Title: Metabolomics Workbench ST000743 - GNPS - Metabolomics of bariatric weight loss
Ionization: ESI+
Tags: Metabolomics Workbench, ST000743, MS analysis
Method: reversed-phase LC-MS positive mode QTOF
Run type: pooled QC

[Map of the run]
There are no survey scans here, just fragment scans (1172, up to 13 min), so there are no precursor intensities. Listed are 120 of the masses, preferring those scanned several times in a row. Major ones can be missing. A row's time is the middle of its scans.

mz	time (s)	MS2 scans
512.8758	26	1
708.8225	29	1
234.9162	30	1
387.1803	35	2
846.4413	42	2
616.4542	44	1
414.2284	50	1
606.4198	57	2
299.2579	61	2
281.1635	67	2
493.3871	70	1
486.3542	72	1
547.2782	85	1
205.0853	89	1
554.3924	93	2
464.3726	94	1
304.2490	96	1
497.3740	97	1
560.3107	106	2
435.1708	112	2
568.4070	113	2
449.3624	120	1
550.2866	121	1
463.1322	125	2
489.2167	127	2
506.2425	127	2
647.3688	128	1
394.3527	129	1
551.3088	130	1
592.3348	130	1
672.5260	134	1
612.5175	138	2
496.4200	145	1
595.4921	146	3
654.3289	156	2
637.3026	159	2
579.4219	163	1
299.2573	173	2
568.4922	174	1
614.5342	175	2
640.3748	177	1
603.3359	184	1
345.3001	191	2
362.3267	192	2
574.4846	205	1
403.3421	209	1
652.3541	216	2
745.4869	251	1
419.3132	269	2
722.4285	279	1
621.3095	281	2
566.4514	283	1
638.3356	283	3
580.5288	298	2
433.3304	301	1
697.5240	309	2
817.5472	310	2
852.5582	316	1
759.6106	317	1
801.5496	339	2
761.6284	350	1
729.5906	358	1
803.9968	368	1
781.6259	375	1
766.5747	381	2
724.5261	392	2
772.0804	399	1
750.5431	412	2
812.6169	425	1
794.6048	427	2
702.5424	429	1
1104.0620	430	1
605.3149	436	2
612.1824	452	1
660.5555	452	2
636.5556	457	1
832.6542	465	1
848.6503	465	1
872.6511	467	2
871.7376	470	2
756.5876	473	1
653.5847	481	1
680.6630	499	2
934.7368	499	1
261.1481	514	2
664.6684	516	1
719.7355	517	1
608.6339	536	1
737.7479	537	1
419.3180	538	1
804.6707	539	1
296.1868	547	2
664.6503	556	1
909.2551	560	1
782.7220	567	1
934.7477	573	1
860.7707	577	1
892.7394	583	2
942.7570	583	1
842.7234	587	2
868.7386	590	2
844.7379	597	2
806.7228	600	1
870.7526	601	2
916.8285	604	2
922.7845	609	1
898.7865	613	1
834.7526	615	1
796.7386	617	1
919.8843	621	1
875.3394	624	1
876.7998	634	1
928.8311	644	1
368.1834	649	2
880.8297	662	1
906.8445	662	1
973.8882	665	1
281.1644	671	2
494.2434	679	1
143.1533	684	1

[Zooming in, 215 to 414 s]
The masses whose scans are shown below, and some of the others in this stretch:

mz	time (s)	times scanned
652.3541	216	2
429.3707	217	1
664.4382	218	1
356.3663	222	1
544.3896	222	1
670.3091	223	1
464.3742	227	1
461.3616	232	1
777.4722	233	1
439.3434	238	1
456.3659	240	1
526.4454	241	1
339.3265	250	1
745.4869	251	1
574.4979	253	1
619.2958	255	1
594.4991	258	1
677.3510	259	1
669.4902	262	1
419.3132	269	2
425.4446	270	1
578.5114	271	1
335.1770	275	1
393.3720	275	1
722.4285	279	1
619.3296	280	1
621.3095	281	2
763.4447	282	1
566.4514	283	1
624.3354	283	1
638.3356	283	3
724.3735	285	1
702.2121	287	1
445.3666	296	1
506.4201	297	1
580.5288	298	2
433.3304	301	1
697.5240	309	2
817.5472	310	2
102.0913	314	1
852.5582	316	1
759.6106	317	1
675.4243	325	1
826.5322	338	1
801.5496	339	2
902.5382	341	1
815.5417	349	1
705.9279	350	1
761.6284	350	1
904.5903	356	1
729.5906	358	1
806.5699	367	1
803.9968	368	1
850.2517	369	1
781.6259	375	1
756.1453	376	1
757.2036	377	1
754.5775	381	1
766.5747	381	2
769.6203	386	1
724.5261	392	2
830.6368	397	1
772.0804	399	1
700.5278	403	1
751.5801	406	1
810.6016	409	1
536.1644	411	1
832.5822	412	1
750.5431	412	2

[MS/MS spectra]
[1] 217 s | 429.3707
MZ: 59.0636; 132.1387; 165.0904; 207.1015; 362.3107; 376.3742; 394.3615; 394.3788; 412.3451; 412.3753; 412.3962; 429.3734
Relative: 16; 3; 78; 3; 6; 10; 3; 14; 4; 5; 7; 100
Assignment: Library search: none. Tentative formulas, best first: C24H49N2O4+, score 0.39; C29H49O2+, score 0.19.

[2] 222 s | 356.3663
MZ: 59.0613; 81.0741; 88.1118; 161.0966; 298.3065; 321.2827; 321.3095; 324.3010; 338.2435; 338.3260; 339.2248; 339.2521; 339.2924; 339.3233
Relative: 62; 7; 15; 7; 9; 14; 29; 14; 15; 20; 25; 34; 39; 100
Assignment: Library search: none. No confident formula. Small ions: 88.1118 C5H14N+, 59.0613 C2H7N2+.

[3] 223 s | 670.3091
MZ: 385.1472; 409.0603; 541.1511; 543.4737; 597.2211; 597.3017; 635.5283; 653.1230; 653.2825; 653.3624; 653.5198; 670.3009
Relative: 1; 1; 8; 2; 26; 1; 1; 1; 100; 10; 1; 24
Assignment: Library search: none. Tentative formulas, best first: C35H45FN3O9+, score 0.25. Losses from the precursor: NH3 to 653.2825.

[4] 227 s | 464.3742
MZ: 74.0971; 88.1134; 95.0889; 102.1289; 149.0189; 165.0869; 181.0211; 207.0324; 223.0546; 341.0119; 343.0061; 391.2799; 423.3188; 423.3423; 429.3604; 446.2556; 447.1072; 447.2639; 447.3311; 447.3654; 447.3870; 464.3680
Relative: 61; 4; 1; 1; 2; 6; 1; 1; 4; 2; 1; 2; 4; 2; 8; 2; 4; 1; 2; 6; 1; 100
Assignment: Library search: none. Tentative formulas, best first: C28H50NO4+, score 0.25. Small ions: 74.0971 C4H12N+.

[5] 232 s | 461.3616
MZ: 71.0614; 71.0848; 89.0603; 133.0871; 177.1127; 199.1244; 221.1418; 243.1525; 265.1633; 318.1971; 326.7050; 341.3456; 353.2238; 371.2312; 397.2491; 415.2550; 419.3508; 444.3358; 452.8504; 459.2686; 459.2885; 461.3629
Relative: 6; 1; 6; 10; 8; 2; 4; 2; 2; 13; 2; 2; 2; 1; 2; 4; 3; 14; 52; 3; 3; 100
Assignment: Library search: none. No confident formula. Losses from the precursor: NH3 to 444.3358. Small ions: 89.0603 C4H9O2+.

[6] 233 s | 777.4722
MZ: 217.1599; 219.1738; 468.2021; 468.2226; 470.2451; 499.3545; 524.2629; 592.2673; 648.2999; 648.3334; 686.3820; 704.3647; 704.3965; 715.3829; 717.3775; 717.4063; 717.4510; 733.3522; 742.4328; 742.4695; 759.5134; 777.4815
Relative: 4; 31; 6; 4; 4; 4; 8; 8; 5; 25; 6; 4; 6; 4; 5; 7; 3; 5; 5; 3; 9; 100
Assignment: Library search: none. No confident formula. Losses from the precursor: H2O + NH3 to 742.4328, C2H4O2 to 717.4510.

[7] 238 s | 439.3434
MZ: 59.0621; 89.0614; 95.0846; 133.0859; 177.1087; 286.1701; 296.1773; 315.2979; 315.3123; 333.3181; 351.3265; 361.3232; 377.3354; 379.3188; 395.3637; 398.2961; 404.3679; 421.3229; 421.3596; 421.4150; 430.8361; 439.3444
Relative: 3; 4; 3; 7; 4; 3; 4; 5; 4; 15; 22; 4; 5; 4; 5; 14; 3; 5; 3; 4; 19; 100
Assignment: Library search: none. No confident formula. Small ions: 95.0846 C7H11+.

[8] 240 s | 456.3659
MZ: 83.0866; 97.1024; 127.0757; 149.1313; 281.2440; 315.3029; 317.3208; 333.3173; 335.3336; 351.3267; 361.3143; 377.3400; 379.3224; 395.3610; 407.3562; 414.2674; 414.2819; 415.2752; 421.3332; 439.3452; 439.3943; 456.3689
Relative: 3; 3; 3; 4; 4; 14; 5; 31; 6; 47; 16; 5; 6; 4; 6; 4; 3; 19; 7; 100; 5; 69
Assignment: Tentative composition C26H50NO5+. A better scan would help confirm this.

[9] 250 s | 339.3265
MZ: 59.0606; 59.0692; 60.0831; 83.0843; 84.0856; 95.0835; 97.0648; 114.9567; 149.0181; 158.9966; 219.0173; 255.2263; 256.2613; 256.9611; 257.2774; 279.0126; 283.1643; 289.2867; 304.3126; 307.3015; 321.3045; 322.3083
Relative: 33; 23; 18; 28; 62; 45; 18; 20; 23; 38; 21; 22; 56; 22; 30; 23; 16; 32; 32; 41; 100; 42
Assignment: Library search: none. No confident formula. Losses from the precursor: CH4O to 307.3015. Small ions: 59.0606 C2H7N2+.

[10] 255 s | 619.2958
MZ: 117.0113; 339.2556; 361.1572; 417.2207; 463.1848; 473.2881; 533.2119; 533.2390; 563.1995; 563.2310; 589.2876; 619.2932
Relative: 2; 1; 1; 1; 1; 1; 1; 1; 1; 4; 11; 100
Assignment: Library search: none. No confident formula. Losses from the precursor: CH2O to 589.2876, C4H8 to 563.2310.

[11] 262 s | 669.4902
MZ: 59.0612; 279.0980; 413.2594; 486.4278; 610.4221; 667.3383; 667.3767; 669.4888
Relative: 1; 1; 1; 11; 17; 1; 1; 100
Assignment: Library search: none. Tentative formulas, best first: C35H71N2NaO6P+, score 0.09. Small ions: 59.0612 C2H7N2+.

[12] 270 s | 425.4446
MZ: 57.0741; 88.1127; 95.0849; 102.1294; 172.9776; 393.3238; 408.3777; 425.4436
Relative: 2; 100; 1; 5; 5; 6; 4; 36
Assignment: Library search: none. Tentative formulas, best first: C27H57N2O+, score 0.23. Small ions: 88.1127 C5H14N+.

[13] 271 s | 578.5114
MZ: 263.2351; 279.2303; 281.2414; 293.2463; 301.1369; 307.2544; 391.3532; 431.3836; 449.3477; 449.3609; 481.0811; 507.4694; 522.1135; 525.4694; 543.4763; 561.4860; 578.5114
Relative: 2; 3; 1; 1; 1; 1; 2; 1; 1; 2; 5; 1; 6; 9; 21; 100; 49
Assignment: Ion C36H68NO4+, likely [M+NH4]+ of C36H64O4; structure open. (p = 0.87). Likely class: Fatty Acyls.
Peak formulas, by exact mass: 578.5114: precursor; 561.4860: C36H65O4+ (NH3 lost); 543.4763: C36H63O3+ (H2O + NH3 lost); 525.4694: C36H61O2+ (2 H2O + NH3 lost)

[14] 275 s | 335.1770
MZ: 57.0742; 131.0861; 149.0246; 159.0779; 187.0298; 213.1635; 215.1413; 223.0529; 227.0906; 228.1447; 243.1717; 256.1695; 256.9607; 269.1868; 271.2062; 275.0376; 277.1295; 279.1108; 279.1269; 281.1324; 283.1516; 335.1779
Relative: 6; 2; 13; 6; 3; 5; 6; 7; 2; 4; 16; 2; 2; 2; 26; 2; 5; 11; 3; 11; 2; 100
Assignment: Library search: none. No confident formula. Small ions: 131.0861 C10H11+.

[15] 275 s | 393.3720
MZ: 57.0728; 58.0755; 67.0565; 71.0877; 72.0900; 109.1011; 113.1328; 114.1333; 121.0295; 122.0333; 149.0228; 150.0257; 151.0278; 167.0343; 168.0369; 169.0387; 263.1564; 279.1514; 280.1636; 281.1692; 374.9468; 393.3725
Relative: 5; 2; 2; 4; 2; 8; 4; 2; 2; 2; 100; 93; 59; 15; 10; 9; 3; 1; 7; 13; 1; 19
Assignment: Tentative composition C26H49O2+. This ion alone may not settle the call. Some main peaks are unassigned, so the spectrum may be mixed.

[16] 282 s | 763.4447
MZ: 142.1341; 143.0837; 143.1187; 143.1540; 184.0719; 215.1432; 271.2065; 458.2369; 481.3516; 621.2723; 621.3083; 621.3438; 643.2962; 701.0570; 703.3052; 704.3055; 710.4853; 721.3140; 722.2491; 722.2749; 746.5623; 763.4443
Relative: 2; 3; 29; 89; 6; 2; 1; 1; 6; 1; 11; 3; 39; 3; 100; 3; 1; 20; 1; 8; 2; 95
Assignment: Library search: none. No confident formula. Small ions: 143.1540 C8H19N2+, 143.1187 C7H15N2O+.

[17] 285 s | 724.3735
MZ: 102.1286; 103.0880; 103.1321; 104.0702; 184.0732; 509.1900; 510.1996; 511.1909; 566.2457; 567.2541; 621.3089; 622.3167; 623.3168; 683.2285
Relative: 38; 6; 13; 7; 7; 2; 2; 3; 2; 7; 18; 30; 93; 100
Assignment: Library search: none. No confident formula. Small ions: 104.0702 C4H10NO2+, 102.1286 C6H16N+.

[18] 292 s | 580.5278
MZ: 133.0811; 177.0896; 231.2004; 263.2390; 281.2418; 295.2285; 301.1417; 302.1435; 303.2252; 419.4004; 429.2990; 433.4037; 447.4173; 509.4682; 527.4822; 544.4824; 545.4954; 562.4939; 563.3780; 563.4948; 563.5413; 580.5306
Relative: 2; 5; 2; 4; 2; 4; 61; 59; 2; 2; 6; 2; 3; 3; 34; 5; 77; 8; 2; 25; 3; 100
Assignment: Tentative composition C36H70NO4+.

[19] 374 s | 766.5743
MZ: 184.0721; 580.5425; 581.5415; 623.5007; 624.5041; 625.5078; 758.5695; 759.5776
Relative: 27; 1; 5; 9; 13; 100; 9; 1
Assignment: Tentative composition C44H81NO7P+. (p = 0.82). Likely class: Glycerophospholipids.
Peak formulas, by exact mass: 184.0721: C5H15NO4P+

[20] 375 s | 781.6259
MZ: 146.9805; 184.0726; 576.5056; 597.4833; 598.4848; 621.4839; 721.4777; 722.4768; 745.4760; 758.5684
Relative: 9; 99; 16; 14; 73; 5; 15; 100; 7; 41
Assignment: Tentative composition C45H86N2O6P+. A better scan would help confirm this.

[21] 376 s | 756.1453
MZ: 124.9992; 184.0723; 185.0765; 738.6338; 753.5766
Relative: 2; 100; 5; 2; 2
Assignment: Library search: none. No confident formula.

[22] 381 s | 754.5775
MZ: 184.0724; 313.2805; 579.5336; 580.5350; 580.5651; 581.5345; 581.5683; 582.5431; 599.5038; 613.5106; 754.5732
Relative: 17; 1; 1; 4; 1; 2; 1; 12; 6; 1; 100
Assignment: Tentative composition C43H81NO7P+. (p = 0.62).
Peak formulas, by exact mass: 754.5732: precursor; 599.5038: C39H67O4+; 582.5431: C36H72NO4+; 580.5651: C37H74NO3+; 579.5336: C37H71O4+; 184.0724: C5H15NO4P+

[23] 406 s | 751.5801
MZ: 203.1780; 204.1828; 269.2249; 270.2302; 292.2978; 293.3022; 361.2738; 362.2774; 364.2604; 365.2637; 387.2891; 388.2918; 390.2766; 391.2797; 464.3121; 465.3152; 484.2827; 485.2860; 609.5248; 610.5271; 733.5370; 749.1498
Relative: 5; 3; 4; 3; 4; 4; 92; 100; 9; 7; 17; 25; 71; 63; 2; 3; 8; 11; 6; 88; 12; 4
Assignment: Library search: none. Tentative formulas, best first: C43H79N2O8+, score 0.08.

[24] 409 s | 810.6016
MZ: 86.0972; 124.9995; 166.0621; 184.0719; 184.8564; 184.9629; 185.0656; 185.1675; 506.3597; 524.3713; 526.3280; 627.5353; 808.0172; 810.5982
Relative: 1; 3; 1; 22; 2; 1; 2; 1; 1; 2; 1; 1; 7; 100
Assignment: [M+H]+ of PC 38:4, C46H84NO8P (rule-based lipid annotation). Sum composition; the individual chains are not resolved.
Peak formulas, by exact mass: 810.5982: precursor; 526.3280: C28H49NO6P+; 524.3713: C26H55NO7P+; 124.9995: C2H6O4P+; 86.0972: C5H12N+

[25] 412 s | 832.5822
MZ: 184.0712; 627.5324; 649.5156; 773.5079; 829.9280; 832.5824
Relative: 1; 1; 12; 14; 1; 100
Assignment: Appears at about the same time as scan 24, and the two masses fit one molecule, C46H84NO8P, as [M+H]+ there and [M+Na]+ here. The ion is then C46H84NNaO8P+.
Peak formulas, by exact mass: 832.5824: precursor; 773.5079: C43H75NaO8P+ (C3H9N lost)

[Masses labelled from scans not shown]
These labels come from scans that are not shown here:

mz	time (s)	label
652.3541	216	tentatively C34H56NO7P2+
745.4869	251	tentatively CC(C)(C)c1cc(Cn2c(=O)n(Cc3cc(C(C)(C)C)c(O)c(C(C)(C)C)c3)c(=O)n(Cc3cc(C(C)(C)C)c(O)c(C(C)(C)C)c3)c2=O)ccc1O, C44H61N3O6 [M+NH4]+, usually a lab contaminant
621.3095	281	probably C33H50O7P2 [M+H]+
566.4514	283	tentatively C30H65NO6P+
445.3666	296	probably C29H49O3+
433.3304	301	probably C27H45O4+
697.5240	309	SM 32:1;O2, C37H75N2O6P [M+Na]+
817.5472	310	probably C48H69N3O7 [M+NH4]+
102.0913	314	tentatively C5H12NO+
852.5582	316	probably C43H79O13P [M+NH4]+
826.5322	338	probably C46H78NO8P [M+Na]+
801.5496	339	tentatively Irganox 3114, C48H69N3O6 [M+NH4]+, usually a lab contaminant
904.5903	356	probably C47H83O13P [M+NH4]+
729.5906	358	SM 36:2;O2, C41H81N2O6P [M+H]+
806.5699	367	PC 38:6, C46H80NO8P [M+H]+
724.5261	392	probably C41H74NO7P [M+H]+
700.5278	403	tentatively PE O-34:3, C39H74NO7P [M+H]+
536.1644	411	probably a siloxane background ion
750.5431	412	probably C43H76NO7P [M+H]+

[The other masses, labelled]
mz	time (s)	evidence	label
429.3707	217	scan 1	unlabelled
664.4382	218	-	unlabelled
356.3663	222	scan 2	unlabelled
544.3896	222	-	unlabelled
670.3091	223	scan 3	unlabelled
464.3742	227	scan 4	unlabelled
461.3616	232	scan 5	unlabelled
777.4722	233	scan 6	unlabelled
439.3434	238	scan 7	unlabelled
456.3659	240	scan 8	tentatively C26H50NO5+
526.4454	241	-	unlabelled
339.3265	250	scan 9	unlabelled
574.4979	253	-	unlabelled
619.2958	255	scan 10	unlabelled
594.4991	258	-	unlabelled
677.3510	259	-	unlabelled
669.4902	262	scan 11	unlabelled
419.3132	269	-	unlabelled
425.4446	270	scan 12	unlabelled
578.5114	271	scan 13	probably C36H64O4 [M+NH4]+
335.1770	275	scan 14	unlabelled
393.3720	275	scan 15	tentatively C26H49O2+ (the spectrum may be mixed)
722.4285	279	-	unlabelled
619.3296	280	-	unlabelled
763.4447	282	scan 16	unlabelled
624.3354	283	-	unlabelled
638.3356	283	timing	probably [M+NH4]+ of the molecule that gives 621.3095 (C33H50O7P2)
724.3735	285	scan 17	unlabelled
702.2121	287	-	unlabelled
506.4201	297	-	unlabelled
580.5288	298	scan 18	tentatively C36H70NO4+
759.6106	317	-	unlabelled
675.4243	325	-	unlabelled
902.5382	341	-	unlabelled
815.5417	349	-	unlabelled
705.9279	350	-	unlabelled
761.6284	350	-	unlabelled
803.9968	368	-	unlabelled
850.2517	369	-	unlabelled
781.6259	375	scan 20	tentatively C45H86N2O6P+
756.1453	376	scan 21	unlabelled
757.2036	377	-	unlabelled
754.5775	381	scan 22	tentatively C43H81NO7P+
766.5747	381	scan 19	tentatively C44H81NO7P+
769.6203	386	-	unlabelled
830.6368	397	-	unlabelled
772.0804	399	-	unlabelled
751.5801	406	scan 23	unlabelled
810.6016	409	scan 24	PC 38:4, C46H84NO8P [M+H]+
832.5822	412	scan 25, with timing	probably [M+Na]+ of the molecule that gives 810.6016 (PC 38:4)

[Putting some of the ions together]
- At 281 s, 2 masses probably come from one molecule, C33H50O7P2: 621.3095 [M+H]+ and 638.3356 [M+NH4]+.
- At 409 s, 2 masses probably come from one molecule, PC 38:4 (C46H84NO8P): 810.6016 [M+H]+ and 832.5822 [M+Na]+.